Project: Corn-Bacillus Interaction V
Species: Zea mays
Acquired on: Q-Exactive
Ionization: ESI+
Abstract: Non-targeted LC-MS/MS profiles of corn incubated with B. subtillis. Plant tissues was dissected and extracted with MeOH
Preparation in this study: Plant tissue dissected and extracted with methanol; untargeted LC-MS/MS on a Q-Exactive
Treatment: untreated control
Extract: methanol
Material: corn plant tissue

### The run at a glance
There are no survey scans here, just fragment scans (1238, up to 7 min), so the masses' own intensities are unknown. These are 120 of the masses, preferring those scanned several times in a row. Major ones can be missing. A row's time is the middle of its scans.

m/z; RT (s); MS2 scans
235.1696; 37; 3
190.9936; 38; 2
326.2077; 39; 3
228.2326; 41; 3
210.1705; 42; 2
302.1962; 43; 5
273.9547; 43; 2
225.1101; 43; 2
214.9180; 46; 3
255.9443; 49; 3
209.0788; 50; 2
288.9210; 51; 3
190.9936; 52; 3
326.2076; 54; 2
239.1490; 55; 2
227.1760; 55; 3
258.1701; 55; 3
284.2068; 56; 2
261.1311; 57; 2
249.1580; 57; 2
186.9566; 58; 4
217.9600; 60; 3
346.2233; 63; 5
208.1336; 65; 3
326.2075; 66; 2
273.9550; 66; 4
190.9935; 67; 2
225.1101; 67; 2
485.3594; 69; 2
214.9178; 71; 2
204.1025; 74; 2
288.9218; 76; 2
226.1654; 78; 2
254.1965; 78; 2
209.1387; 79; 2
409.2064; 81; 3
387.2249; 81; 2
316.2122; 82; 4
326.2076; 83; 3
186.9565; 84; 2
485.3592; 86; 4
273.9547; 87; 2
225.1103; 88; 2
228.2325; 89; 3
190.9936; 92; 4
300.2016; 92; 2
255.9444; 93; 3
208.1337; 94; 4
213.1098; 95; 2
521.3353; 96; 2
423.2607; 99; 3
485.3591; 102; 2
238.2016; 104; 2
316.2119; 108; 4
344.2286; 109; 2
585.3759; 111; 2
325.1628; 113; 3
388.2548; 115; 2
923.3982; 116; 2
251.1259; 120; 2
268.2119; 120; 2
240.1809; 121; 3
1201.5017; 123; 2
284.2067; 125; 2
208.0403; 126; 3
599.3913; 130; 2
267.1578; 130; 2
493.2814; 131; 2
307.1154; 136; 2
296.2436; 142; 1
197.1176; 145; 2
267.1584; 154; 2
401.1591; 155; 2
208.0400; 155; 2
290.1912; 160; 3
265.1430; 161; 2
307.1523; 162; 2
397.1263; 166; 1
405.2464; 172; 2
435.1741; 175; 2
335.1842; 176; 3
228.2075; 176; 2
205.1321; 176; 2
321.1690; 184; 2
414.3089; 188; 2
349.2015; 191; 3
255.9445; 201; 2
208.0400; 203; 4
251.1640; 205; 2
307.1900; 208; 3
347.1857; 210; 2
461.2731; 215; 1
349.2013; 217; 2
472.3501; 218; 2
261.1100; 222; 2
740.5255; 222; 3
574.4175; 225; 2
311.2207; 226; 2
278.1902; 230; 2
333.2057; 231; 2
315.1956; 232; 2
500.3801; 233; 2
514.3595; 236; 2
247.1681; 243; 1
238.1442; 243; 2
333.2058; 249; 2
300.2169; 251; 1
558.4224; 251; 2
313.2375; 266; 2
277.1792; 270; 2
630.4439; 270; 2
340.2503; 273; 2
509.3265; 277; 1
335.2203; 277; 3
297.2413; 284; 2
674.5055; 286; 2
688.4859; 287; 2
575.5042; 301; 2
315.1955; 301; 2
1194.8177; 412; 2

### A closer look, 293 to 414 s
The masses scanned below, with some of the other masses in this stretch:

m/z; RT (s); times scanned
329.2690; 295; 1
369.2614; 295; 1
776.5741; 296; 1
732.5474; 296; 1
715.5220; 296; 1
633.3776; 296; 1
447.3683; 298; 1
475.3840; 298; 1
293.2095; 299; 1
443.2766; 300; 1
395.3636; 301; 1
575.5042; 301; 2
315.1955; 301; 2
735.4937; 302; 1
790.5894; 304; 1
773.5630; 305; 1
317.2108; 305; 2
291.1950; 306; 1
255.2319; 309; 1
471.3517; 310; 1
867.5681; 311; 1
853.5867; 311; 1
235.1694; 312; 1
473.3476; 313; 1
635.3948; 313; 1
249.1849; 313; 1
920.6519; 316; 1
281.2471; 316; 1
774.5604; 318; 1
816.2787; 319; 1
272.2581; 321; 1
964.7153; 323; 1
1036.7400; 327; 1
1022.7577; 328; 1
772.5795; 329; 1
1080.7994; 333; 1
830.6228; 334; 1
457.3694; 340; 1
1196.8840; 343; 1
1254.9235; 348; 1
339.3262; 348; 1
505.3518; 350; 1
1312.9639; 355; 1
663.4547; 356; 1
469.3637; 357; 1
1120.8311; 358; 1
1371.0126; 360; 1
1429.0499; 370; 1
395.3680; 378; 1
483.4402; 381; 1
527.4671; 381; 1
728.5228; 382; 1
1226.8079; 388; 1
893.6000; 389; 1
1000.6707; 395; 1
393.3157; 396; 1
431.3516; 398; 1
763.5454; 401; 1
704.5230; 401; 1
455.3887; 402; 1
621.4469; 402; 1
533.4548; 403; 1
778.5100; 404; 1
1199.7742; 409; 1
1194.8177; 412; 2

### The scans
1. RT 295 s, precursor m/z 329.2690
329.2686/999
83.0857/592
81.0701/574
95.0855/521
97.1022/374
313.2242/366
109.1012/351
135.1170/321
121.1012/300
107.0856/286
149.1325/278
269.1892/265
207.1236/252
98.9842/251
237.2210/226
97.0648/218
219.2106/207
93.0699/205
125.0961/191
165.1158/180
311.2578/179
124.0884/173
Likely formula C19H36O4 ([M+H]+, ion C19H37O4+). Confidence 0.84. Likely class: Glycerolipids.
Peaks: 329.2686 precursor | 311.2578 C19H35O3+ (loss of H2O) | 237.2210 C16H29O+ (loss of C3H8O3) | 219.2106 C16H27+ | 149.1325 C11H17+ | 135.1170 C10H15+ | 125.0961 C8H13O+ | 121.1012 C9H13+ | 109.1012 C8H13+ | 107.0856 C8H11+ | 97.1022 C7H13+ | 97.0648 C6H9O+ | 95.0855 C7H11+ | 93.0699 C7H9+ | 83.0857 C6H11+ | 81.0701 C6H9+

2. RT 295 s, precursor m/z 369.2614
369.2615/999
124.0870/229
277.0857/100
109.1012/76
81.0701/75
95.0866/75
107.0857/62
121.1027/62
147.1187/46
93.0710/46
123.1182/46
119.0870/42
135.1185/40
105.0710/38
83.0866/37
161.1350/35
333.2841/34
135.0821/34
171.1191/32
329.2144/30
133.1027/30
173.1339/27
Losses from the precursor: HCl to 333.2841. By mass alone: 109.1012 C8H13+, 107.0857 C8H11+, 81.0701 C6H9+.

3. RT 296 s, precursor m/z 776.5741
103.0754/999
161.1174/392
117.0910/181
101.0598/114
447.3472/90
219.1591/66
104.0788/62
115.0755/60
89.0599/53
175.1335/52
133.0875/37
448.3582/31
Likely formula C38H78O14 ([M+NH4]+, ion C38H82NO14+). Confidence 0.83.
Peaks: 219.1591 C11H23O4+ | 175.1335 C9H19O3+ | 161.1174 C8H17O3+ | 117.0910 C6H13O2+ | 115.0755 C6H11O2+ | 103.0754 C5H11O2+ | 101.0598 C5H9O2+ | 89.0599 C4H9O2+
Structure candidates for C38H78O14 [M+NH4]+, most likely first: CC(O)COC(C)COC(C)COC(C)COC(C)COC(C)COC(C)COC(C)COC(C)COC(C)COC(C)COC(C)COCCO (in silico) 0.06 | CCOCC(O)COC(C)COC(C)COC(C)COC(C)COC(C)COC(C)COC(C)COC(C)COC(C)COC(C)COC(C)CO 0.06 | CC(CO)OCC(C)OCC(C)OCC(C)OCC(C)OCC(C)OCC(C)OCC(C)OCC(C)OCC(C)OCC(C)OCC(C)OCCO (in silico) 0.05 | something else 0.83

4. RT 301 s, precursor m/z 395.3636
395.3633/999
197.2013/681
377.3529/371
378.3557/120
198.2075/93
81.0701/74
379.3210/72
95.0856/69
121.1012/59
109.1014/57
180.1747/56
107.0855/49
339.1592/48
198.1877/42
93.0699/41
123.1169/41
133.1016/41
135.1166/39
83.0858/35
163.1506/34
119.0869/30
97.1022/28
Best ion formula, uncertain: C24H47N2O2+. Confidence 0.87.
Peaks: 395.3633 precursor | 377.3529 C24H45N2O+ (loss of H2O) | 197.2013 C12H25N2+ (loss of C12H22O2) | 180.1747 C12H22N+ | 135.1166 C10H15+ | 133.1016 C10H13+ | 123.1169 C9H15+ | 121.1012 C9H13+ | 109.1014 C8H13+ | 107.0855 C8H11+ | 97.1022 C7H13+ | 95.0856 C7H11+ | 93.0699 C7H9+ | 83.0858 C6H11+ | 81.0701 C6H9+

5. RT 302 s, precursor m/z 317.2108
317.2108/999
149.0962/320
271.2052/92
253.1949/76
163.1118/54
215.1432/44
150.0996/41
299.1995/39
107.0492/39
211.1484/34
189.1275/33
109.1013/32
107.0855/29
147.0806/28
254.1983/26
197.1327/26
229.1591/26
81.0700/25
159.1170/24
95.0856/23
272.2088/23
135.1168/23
The ion is C20H29O3+. Confidence 1.00. Likely class: Prenol lipids.
Peaks: 317.2108 precursor | 299.1995 C20H27O2+ (loss of H2O) | 271.2052 C19H27O+ (loss of CH2O2) | 253.1949 C19H25+ (loss of CH2O2 + H2O) | 229.1591 C16H21O+ (loss of C4H8O2) | 215.1432 C15H19O+ (loss of C5H10O2) | 211.1484 C16H19+ (loss of C4H10O3) | 197.1327 C15H17+ (loss of C5H12O3) | 189.1275 C13H17O+ (loss of C7H12O2) | 163.1118 C11H15O+ (loss of C9H14O2) | 159.1170 C12H15+ (loss of C8H14O3) | 149.0962 C10H13O+ (loss of C10H16O2) | 147.0806 C10H11O+ (loss of C10H18O2) | 135.1168 C10H15+ (loss of C10H14O3) | 109.1013 C8H13+ | 107.0855 C8H11+ | 107.0492 C7H7O+ | 95.0856 C7H11+ | 81.0700 C6H9+

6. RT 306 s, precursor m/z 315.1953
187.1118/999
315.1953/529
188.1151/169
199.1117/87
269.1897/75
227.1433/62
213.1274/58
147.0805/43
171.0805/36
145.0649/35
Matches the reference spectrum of 1,4a-dimethyl-9-oxo-7-propan-2-yl-3,4,10,10a-tetrahydro-2H-phenanthrene-1-carboxylic acid. Formula C20H26O3, ion [M+H]+, structure CC(C)c1ccc2c(c1)C(=O)CC1C(C)(C(=O)O)CCCC21C.
Peaks: 315.1953 precursor | 269.1897 C19H25O+ (loss of CH2O2) | 227.1433 C16H19O+ (loss of C4H8O2) | 213.1274 C15H17O+ (loss of C5H10O2) | 199.1117 C14H15O+ (loss of C6H12O2) | 187.1118 C13H15O+ (loss of C7H12O2) | 171.0805 C12H11O+ (loss of C8H16O2) | 147.0805 C10H11O+ (loss of C10H16O2) | 145.0649 C10H9O+ (loss of C10H18O2)

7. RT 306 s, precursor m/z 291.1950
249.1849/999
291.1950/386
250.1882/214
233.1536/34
The ion is C18H27O3+. Confidence 0.99.
Peaks: 291.1950 precursor | 249.1849 C16H25O2+ (loss of C2H2O)

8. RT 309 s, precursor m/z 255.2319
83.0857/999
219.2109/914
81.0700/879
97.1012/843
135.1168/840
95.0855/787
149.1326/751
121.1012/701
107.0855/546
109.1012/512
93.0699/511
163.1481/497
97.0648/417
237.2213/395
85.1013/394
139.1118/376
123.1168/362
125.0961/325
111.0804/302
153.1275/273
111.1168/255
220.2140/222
The ion is C16H31O2+. Confidence 1.00. Likely class: Fatty Acyls.
Peaks: 237.2213 C16H29O+ (loss of H2O) | 219.2109 C16H27+ (loss of 2 H2O) | 153.1275 C10H17O+ (loss of C6H14O) | 139.1118 C9H15O+ (loss of C7H16O) | 135.1168 C10H15+ | 125.0961 C8H13O+ (loss of C8H18O) | 123.1168 C9H15+ (loss of C7H16O2) | 121.1012 C9H13+ | 111.1168 C8H15+ (loss of C8H16O2) | 111.0804 C7H11O+ (loss of C9H20O) | 109.1012 C8H13+ (loss of C8H18O2) | 107.0855 C8H11+ | 97.1012 C7H13+ (loss of C9H18O2) | 97.0648 C6H9O+ (loss of C10H22O) | 95.0855 C7H11+ (loss of C9H20O2) | 93.0699 C7H9+ | 85.1013 C6H13+ (loss of C10H18O2) | 83.0857 C6H11+ (loss of C10H20O2) | 81.0700 C6H9+ (loss of C10H22O2)

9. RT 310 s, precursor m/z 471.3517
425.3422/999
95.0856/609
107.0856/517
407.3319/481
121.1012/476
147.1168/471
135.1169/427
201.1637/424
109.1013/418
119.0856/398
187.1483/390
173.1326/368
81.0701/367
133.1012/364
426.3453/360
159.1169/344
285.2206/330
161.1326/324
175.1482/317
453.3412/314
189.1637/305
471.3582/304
C28H44FN4O+ fits the precursor's mass; [M+H]+ of C28H43FN4O. Structure not assigned.
Peaks: 453.3412 C28H42FN4+ (loss of H2O) | 425.3422 C27H43N3O+• | 285.2206 C20H29O+ (loss of C8H15FN4) | 201.1637 C15H21+ | 189.1637 C14H21+ | 187.1483 C14H19+ | 175.1482 C13H19+ | 173.1326 C13H17+ | 161.1326 C12H17+ | 159.1169 C12H15+ | 147.1168 C11H15+ | 135.1169 C10H15+ | 133.1012 C10H13+ | 121.1012 C9H13+ | 119.0856 C9H11+ | 109.1013 C8H13+ | 107.0856 C8H11+ | 95.0856 C7H11+ | 81.0701 C6H9+

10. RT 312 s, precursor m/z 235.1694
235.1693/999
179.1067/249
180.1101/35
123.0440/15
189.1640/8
The ion is C15H23O2+. Confidence 1.00.
Peaks: 235.1693 precursor | 179.1067 C11H15O2+ (loss of C4H8) | 123.0440 C7H7O2+ (loss of C8H16)

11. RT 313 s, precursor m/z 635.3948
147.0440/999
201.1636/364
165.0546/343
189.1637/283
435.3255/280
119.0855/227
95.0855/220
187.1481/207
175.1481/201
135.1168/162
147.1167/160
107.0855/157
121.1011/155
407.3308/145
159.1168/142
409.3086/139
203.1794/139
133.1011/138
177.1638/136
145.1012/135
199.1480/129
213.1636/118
Likely formula C39H54O7 ([M+H]+, ion C39H55O7+). Confidence 0.99.
Peaks: 435.3255 C30H43O2+ | 409.3086 C28H41O2+ | 407.3308 C29H43O+ | 213.1636 C16H21+ | 203.1794 C15H23+ | 201.1636 C15H21+ | 199.1480 C15H19+ | 189.1637 C14H21+ | 187.1481 C14H19+ | 177.1638 C13H21+ | 175.1481 C13H19+ | 165.0546 C9H9O3+ | 159.1168 C12H15+ | 147.1167 C11H15+ | 147.0440 C9H7O2+ | 145.1012 C11H13+ | 135.1168 C10H15+ | 133.1011 C10H13+ | 121.1011 C9H13+ | 119.0855 C9H11+ | 107.0855 C8H11+ | 95.0855 C7H11+

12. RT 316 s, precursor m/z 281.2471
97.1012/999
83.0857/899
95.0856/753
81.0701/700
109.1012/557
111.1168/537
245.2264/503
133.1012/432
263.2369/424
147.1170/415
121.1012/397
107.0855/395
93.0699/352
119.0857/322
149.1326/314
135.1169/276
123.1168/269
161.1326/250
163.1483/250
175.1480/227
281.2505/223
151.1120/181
The ion is C18H33O2+. Confidence 1.00. Likely class: Fatty Acyls.
Peaks: 281.2505 precursor | 263.2369 C18H31O+ (loss of H2O) | 245.2264 C18H29+ (loss of 2 H2O) | 163.1483 C12H19+ (loss of C6H14O2) | 151.1120 C10H15O+ (loss of C8H18O) | 149.1326 C11H17+ (loss of C7H16O2) | 147.1170 C11H15+ | 135.1169 C10H15+ (loss of C8H18O2) | 133.1012 C10H13+ | 123.1168 C9H15+ (loss of C9H18O2) | 121.1012 C9H13+ (loss of C9H20O2) | 119.0857 C9H11+ | 111.1168 C8H15+ (loss of C10H18O2) | 109.1012 C8H13+ (loss of C10H20O2) | 107.0855 C8H11+ (loss of C10H22O2) | 97.1012 C7H13+ (loss of C11H20O2) | 95.0856 C7H11+ (loss of C11H22O2) | 93.0699 C7H9+ (loss of C11H24O2) | 83.0857 C6H11+ (loss of C12H22O2) | 81.0701 C6H9+

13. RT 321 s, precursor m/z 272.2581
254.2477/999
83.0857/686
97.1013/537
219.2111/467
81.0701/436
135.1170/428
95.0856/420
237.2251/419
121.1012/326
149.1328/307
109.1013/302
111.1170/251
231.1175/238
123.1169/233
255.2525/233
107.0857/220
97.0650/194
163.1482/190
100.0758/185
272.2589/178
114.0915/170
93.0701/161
Best ion formula, uncertain: C16H34NO2+. Confidence 0.83.
Peaks: 272.2589 precursor | 254.2477 C16H32NO+ (loss of H2O) | 219.2111 C16H27+ (loss of 2 H2O + NH3) | 149.1328 C11H17+ | 135.1170 C10H15+ | 123.1169 C9H15+ | 121.1012 C9H13+ | 114.0915 C6H12NO+ (loss of C10H22O) | 111.1170 C8H15+ (loss of C8H19NO2) | 109.1013 C8H13+ | 107.0857 C8H11+ | 100.0758 C5H10NO+ (loss of C11H24O) | 97.1013 C7H13+ (loss of C9H21NO2) | 97.0650 C6H9O+ | 95.0856 C7H11+ | 93.0701 C7H9+ | 83.0857 C6H11+ (loss of C10H23NO2) | 81.0701 C6H9+

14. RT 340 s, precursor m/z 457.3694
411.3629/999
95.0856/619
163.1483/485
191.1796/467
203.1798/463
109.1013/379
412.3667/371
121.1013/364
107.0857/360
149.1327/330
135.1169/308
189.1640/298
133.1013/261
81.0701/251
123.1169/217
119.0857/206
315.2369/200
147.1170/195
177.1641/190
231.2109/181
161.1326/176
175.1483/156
Likely formula C30H48O3 ([M+H]+, ion C30H49O3+). Confidence 0.95.
Peaks: 411.3629 C29H47O+ (loss of CH2O2) | 231.2109 C17H27+ | 203.1798 C15H23+ | 191.1796 C14H23+ | 189.1640 C14H21+ | 177.1641 C13H21+ | 175.1483 C13H19+ | 163.1483 C12H19+ | 161.1326 C12H17+ | 149.1327 C11H17+ | 147.1170 C11H15+ | 135.1169 C10H15+ | 133.1013 C10H13+ | 123.1169 C9H15+ | 121.1013 C9H13+ | 119.0857 C9H11+ | 109.1013 C8H13+ | 107.0857 C8H11+ | 95.0856 C7H11+ | 81.0701 C6H9+

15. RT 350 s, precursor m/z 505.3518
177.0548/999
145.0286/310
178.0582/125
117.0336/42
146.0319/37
The ion is C30H49O6+. Confidence 1.00. Likely class: Cinnamic acids and derivatives.
Peaks: 177.0548 C10H9O3+ | 145.0286 C9H5O2+ | 117.0336 C8H5O+

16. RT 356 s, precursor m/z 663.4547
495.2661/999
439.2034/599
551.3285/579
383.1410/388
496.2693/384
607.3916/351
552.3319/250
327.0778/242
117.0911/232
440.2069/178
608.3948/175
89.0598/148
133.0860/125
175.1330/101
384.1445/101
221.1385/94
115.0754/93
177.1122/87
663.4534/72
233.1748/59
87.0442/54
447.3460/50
C42H63O4P, [M+H]+: Tris(2,4-di-tert-butylphenyl)phosphate or an isomer (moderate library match). CC(C)(C)c1ccc(OP(=O)(Oc2ccc(C(C)(C)C)cc2C(C)(C)C)Oc2ccc(C(C)(C)C)cc2C(C)(C)C)c(C(C)(C)C)c1.
Peaks: 663.4534 precursor | 607.3916 C38H56O4P+ (loss of C4H8) | 551.3285 C34H48O4P+ (loss of C8H16) | 495.2661 C30H40O4P+ (loss of C12H24) | 439.2034 C26H32O4P+ | 383.1410 C22H24O4P+ | 327.0778 C18H16O4P+

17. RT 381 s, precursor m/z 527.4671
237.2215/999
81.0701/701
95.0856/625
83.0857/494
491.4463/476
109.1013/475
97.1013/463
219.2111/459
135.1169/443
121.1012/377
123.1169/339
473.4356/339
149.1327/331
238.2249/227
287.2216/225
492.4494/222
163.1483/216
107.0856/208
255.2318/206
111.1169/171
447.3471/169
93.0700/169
Likely formula C32H62O5 ([M+H]+, ion C32H63O5+). Confidence 0.93.
Peaks: 491.4463 C32H59O3+ (loss of 2 H2O) | 473.4356 C32H57O2+ (loss of 3 H2O) | 287.2216 C16H31O4+ | 255.2318 C16H31O2+ | 237.2215 C16H29O+ | 219.2111 C16H27+ | 163.1483 C12H19+ | 149.1327 C11H17+ | 135.1169 C10H15+ | 123.1169 C9H15+ | 121.1012 C9H13+ | 111.1169 C8H15+ | 109.1013 C8H13+ | 107.0856 C8H11+ | 97.1013 C7H13+ | 95.0856 C7H11+ | 93.0700 C7H9+ | 83.0857 C6H11+ | 81.0701 C6H9+
Structure candidates for C32H62O5 [M+H]+, most likely first: 16-(16-hydroxyhexadecanoyloxy)hexadecanoic acid, O=C(O)CCCCCCCCCCCCCCCOC(=O)CCCCCCCCCCCCCCCO 0.31 | 16-hydroxyhexadecanoyl 16-hydroxyhexadecanoate, O=C(CCCCCCCCCCCCCCCO)OC(=O)CCCCCCCCCCCCCCCO 0.05 | something else 0.64

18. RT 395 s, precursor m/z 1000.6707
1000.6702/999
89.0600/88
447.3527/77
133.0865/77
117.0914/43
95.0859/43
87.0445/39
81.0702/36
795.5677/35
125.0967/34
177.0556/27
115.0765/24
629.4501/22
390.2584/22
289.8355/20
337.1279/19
By mass alone: 133.0865 C6H13O3+, 125.0967 C8H13O+, 117.0914 C6H13O2+, 95.0859 C7H11+, 89.0600 C4H9O2+, 87.0445 C4H7O2+, 81.0702 C6H9+.

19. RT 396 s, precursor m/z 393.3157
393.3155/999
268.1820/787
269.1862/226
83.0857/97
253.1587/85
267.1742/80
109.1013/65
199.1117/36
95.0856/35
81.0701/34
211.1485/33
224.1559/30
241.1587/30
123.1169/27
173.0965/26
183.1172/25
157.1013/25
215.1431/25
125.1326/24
Best ion formula, uncertain: C28H41O+. A better scan would help confirm this. Confidence 0.76.
Peaks: 393.3155 precursor | 268.1820 C19H24O+• | 267.1742 C19H23O+ (loss of C9H18) | 253.1587 C18H21O+ (loss of C10H20) | 211.1485 C16H19+ (loss of C12H22O) | 199.1117 C14H15O+ (loss of C14H26) | 109.1013 C8H13+ | 95.0856 C7H11+ | 83.0857 C6H11+ | 81.0701 C6H9+
Structure candidates for C28H40O [M+H]+, most likely first: Ergosta-4,6,8(14),22-tetraen-3-one, CC(C)C(C)C=CC(C)C1CCC2=C3C=CC4=CC(=O)CCC4(C)C3CCC21C 0.38 | something else 0.62

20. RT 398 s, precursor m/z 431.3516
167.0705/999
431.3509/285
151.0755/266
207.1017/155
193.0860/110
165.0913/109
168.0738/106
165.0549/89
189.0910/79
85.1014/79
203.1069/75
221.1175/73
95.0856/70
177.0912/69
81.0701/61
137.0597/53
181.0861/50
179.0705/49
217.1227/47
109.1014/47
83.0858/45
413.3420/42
The ion is C28H47O3+. Confidence 0.99.
Peaks: 431.3509 precursor | 413.3420 C28H45O2+ (loss of H2O) | 221.1175 C13H17O3+ | 217.1227 C14H17O2+ | 207.1017 C12H15O3+ | 203.1069 C13H15O2+ | 193.0860 C11H13O3+ | 189.0910 C12H13O2+ | 181.0861 C10H13O3+ | 179.0705 C10H11O3+ | 177.0912 C11H13O2+ | 167.0705 C9H11O3+ | 165.0913 C10H13O2+ | 165.0549 C9H9O3+ | 151.0755 C9H11O2+ | 137.0597 C8H9O2+ | 109.1014 C8H13+ | 95.0856 C7H11+ | 85.1014 C6H13+ | 83.0858 C6H11+ | 81.0701 C6H9+

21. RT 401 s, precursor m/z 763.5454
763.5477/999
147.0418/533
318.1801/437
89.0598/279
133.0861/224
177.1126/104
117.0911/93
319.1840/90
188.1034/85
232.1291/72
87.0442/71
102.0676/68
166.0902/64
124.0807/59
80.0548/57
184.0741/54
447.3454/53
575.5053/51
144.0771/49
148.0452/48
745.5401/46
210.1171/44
By mass alone: 133.0861 C6H13O3+, 117.0911 C6H13O2+, 89.0598 C4H9O2+, 87.0442 C4H7O2+.

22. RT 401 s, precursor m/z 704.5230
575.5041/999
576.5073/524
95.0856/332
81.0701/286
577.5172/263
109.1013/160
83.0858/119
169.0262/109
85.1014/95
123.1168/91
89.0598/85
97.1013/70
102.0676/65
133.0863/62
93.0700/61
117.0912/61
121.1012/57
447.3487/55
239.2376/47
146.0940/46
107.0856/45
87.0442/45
Likely formula C38H71O8P ([M+NH4]+, ion C38H75NO8P+). Confidence 0.95. Likely class: Glycerophospholipids.
Peaks: 577.5172 C37H69O4+ (loss of CH6NO4P) | 575.5041 C37H67O4+ | 239.2376 C16H31O+ | 169.0262 C4H10O5P+ | 123.1168 C9H15+ | 121.1012 C9H13+ | 117.0912 C6H13O2+ | 109.1013 C8H13+ | 107.0856 C8H11+ | 97.1013 C7H13+ | 95.0856 C7H11+ | 93.0700 C7H9+ | 87.0442 C4H7O2+ | 85.1014 C6H13+ | 83.0858 C6H11+ | 81.0701 C6H9+

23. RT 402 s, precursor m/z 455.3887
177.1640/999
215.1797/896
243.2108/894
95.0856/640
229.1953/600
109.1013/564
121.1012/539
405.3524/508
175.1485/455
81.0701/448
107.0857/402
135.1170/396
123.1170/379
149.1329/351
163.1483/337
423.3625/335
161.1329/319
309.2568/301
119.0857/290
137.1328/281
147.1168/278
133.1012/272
The ion is C31H51O2+. Confidence 1.00. Likely class: Prenol lipids.
Peaks: 423.3625 C30H47O+ (loss of CH4O) | 405.3524 C30H45+ | 309.2568 C23H33+ (loss of C8H18O2) | 243.2108 C18H27+ | 229.1953 C17H25+ | 215.1797 C16H23+ | 177.1640 C13H21+ | 175.1485 C13H19+ | 163.1483 C12H19+ | 161.1329 C12H17+ | 149.1329 C11H17+ | 147.1168 C11H15+ | 137.1328 C10H17+ | 135.1170 C10H15+ | 133.1012 C10H13+ | 123.1170 C9H15+ | 121.1012 C9H13+ | 119.0857 C9H11+ | 109.1013 C8H13+ | 107.0857 C8H11+ | 95.0856 C7H11+ | 81.0701 C6H9+

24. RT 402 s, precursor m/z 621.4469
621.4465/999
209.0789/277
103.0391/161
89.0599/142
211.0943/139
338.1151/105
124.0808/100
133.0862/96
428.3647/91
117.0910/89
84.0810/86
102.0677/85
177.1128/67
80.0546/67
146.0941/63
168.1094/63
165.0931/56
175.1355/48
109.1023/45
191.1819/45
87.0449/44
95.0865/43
By mass alone: 133.0862 C6H13O3+, 103.0391 C4H7O3+, 95.0865 C7H11+, 89.0599 C4H9O2+, 87.0449 C4H7O2+, 84.0810 C5H10N+.

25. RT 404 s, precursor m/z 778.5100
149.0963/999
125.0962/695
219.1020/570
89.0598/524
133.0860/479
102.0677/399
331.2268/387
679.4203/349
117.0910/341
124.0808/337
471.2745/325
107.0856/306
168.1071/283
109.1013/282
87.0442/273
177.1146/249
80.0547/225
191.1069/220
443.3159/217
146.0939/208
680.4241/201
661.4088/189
Best ion formula, uncertain: C43H72NO11+. A better scan would help confirm this. Confidence 0.69.
Peaks: 679.4203 C41H59O8+ | 661.4088 C41H57O7+ | 471.2745 C28H39O6+ | 443.3159 C28H43O4+ | 331.2268 C21H31O3+ | 219.1020 C13H15O3+ | 191.1069 C12H15O2+ | 149.0963 C10H13O+ | 125.0962 C8H13O+ | 117.0910 C6H13O2+ | 109.1013 C8H13+ | 107.0856 C8H11+ | 87.0442 C4H7O2+

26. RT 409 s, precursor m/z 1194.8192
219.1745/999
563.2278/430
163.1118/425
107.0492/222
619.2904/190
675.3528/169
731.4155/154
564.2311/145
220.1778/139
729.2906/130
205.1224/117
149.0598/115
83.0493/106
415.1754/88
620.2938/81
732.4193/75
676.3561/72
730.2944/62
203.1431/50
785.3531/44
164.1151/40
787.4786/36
[M+NH4]+ of C73H108O12, probably Antioxidant 1010, CC(C)(C)c1cc(CCC(=O)OCC(COC(=O)CCc2cc(C(C)(C)C)c(O)c(C(C)(C)C)c2)(COC(=O)CCc2cc(C(C)(C)C)c(O)c(C(C)(C)C)c2)COC(=O)CCc2cc(C(C)(C)C)c(O)c(C(C)(C)C)c2)cc(C(C)(C)C)c1O. Confidence 0.84.
Peaks: 785.3531 C45H53O12+ | 731.4155 C44H59O9+ | 729.2906 C41H45O12+ | 675.3528 C40H51O9+ | 415.1754 C23H27O7+ | 219.1745 C15H23O+ from *Cc1cc(C(C)(C)C)c(O)c(C(C)(C)C)c1 | 205.1224 C13H17O2+ | 203.1431 C14H19O+ | 163.1118 C11H15O+ | 149.0598 C9H9O2+ | 107.0492 C7H7O+ hydroxybenzyl | 83.0493 C5H7O+
Structure candidates for C73H108O12 [M+NH4]+, most likely first: Antioxidant 1010, CC(C)(C)c1cc(CCC(=O)OCC(COC(=O)CCc2cc(C(C)(C)C)c(O)c(C(C)(C)C)c2)(COC(=O)CCc2cc(C(C)(C)C)c(O)c(C(C)(C)C)c2)COC(=O)CCc2cc(C(C)(C)C)c(O)c(C(C)(C)C)c2)cc(C(C)(C)C)c1O 0.84 | something else 0.16

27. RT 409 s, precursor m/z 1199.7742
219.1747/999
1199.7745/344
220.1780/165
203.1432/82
Appears at about the same time as scan 26, and the two masses fit one molecule, C73H108O12, as [M+NH4]+ there and [M+Na]+ here. C73H108O12, seen as [M+Na]+; assigned to Antioxidant 1010, CC(C)(C)c1cc(CCC(=O)OCC(COC(=O)CCc2cc(C(C)(C)C)c(O)c(C(C)(C)C)c2)(COC(=O)CCc2cc(C(C)(C)C)c(O)c(C(C)(C)C)c2)COC(=O)CCc2cc(C(C)(C)C)c(O)c(C(C)(C)C)c2)cc(C(C)(C)C)c1O. Confidence 0.96.
Peaks: 1199.7745 precursor | 219.1747 C15H23O+ from *Cc1cc(C(C)(C)C)c(O)c(C(C)(C)C)c1 | 203.1432 C14H19O+
Structure candidates for C73H108O12 [M+Na]+, most likely first: Antioxidant 1010, CC(C)(C)c1cc(CCC(=O)OCC(COC(=O)CCc2cc(C(C)(C)C)c(O)c(C(C)(C)C)c2)(COC(=O)CCc2cc(C(C)(C)C)c(O)c(C(C)(C)C)c2)COC(=O)CCc2cc(C(C)(C)C)c(O)c(C(C)(C)C)c2)cc(C(C)(C)C)c1O 0.96 | something else 0.04

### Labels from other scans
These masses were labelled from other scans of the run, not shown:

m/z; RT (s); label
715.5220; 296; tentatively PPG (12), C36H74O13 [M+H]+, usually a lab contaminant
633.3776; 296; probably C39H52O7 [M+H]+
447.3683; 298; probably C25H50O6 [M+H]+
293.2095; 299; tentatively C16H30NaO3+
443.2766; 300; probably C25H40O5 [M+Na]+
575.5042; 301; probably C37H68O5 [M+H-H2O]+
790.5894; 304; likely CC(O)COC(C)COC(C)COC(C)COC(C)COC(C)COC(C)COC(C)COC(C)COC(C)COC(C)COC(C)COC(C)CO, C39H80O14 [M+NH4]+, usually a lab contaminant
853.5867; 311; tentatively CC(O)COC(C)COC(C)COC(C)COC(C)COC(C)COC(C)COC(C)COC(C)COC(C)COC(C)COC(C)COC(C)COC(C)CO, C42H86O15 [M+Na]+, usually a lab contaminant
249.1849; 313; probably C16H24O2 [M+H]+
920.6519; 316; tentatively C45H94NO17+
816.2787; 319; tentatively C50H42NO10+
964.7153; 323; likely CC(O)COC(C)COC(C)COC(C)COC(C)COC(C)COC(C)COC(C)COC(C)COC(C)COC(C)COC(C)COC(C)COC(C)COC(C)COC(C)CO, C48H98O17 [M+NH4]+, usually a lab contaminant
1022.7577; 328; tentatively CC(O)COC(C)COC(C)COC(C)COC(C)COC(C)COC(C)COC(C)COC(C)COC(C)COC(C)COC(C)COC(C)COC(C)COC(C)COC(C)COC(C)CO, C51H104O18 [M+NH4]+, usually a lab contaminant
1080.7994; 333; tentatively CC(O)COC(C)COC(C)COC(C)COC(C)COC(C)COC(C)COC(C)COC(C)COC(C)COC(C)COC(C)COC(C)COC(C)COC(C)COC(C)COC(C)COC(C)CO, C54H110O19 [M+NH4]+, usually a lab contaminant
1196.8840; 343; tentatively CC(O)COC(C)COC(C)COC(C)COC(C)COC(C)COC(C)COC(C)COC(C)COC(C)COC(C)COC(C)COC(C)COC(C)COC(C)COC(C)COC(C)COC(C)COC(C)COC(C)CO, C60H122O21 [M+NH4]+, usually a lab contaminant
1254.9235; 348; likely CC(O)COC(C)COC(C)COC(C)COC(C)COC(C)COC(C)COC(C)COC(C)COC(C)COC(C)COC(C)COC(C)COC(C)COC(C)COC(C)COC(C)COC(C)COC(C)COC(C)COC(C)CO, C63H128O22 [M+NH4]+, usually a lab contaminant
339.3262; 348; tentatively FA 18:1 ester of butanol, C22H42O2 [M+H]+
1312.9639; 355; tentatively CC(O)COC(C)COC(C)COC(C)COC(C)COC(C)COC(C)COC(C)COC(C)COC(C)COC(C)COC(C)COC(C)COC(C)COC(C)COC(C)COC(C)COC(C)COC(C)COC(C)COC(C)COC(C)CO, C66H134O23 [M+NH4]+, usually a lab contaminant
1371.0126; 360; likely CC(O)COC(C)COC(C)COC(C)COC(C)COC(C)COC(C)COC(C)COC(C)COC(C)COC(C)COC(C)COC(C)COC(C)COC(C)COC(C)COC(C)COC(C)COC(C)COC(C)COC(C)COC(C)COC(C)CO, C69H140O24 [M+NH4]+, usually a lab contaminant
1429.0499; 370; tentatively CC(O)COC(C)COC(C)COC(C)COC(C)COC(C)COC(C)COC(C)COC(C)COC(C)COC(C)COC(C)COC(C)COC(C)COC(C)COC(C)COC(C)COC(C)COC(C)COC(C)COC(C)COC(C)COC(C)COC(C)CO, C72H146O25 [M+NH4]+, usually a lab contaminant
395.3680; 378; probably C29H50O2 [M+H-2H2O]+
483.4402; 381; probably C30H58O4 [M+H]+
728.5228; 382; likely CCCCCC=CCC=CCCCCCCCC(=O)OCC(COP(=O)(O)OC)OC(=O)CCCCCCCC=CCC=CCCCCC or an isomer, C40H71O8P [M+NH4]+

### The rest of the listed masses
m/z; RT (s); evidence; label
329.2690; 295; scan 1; probably C19H36O4 [M+H]+
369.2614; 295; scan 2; unassigned
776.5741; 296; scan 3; probably C38H78O14 [M+NH4]+
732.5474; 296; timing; probably [M+NH4]+ of the molecule that gives 715.5220 (tentatively PPG (12)), usually a lab contaminant
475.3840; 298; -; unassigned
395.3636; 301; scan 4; tentatively C24H47N2O2+
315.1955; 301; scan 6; putatively 1,4a-dimethyl-9-oxo-7-propan-2-yl-3,4,10,10a-tetrahydro-2H-phenanthrene-1-carboxylic acid, C20H26O3 [M+H]+
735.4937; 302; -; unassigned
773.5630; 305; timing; probably [M+H]+ of the molecule that gives 790.5894 (C39H80O14), usually a lab contaminant
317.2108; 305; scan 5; C20H29O3+
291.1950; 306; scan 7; C18H27O3+
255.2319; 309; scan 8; C16H31O2+
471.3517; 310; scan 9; probably C28H43FN4O [M+H]+
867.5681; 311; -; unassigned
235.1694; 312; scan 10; C15H23O2+
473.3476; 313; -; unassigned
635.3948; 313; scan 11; probably C39H54O7 [M+H]+
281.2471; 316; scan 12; C18H33O2+
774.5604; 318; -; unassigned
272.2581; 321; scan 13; tentatively C16H34NO2+
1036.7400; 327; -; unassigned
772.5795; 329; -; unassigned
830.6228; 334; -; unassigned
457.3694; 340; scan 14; probably C30H48O3 [M+H]+
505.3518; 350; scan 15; C30H49O6+
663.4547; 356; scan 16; tentatively Tris(2,4-di-tert-butylphenyl)phosphate or an isomer, C42H63O4P [M+H]+, usually a lab contaminant
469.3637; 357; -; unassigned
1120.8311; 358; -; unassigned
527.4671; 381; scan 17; probably C32H62O5 [M+H]+
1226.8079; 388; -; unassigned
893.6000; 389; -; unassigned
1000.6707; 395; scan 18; unassigned
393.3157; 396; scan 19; tentatively C28H41O+
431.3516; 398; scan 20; C28H47O3+
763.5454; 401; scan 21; unassigned
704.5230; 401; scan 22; probably C38H71O8P [M+NH4]+
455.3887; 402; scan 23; C31H51O2+
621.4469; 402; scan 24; unassigned
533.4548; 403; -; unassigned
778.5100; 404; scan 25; tentatively C43H72NO11+
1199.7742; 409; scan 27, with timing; probably [M+Na]+ of the molecule that gives 1194.8177 (likely Antioxidant 1010), usually a lab contaminant
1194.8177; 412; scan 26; likely Antioxidant 1010, C73H108O12 [M+NH4]+, usually a lab contaminant

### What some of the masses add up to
- At 296 s, 2 masses probably come from one molecule, tentatively PPG (12) (C36H74O13), usually a lab contaminant: 715.5220 [M+H]+ and 732.5474 [M+NH4]+.
- At 304 s, 2 masses probably come from one molecule, likely CC(O)COC(C)COC(C)COC(C)COC(C)COC(C)COC(C)COC(C)COC(C)COC(C)COC(C)COC(C)COC(C)CO (C39H80O14), usually a lab contaminant: 790.5894 [M+NH4]+ and 773.5630 [M+H]+.
- At 412 s, 2 masses probably come from one molecule, likely Antioxidant 1010 (C73H108O12), usually a lab contaminant: 1194.8177 [M+NH4]+ and 1199.7742 [M+Na]+.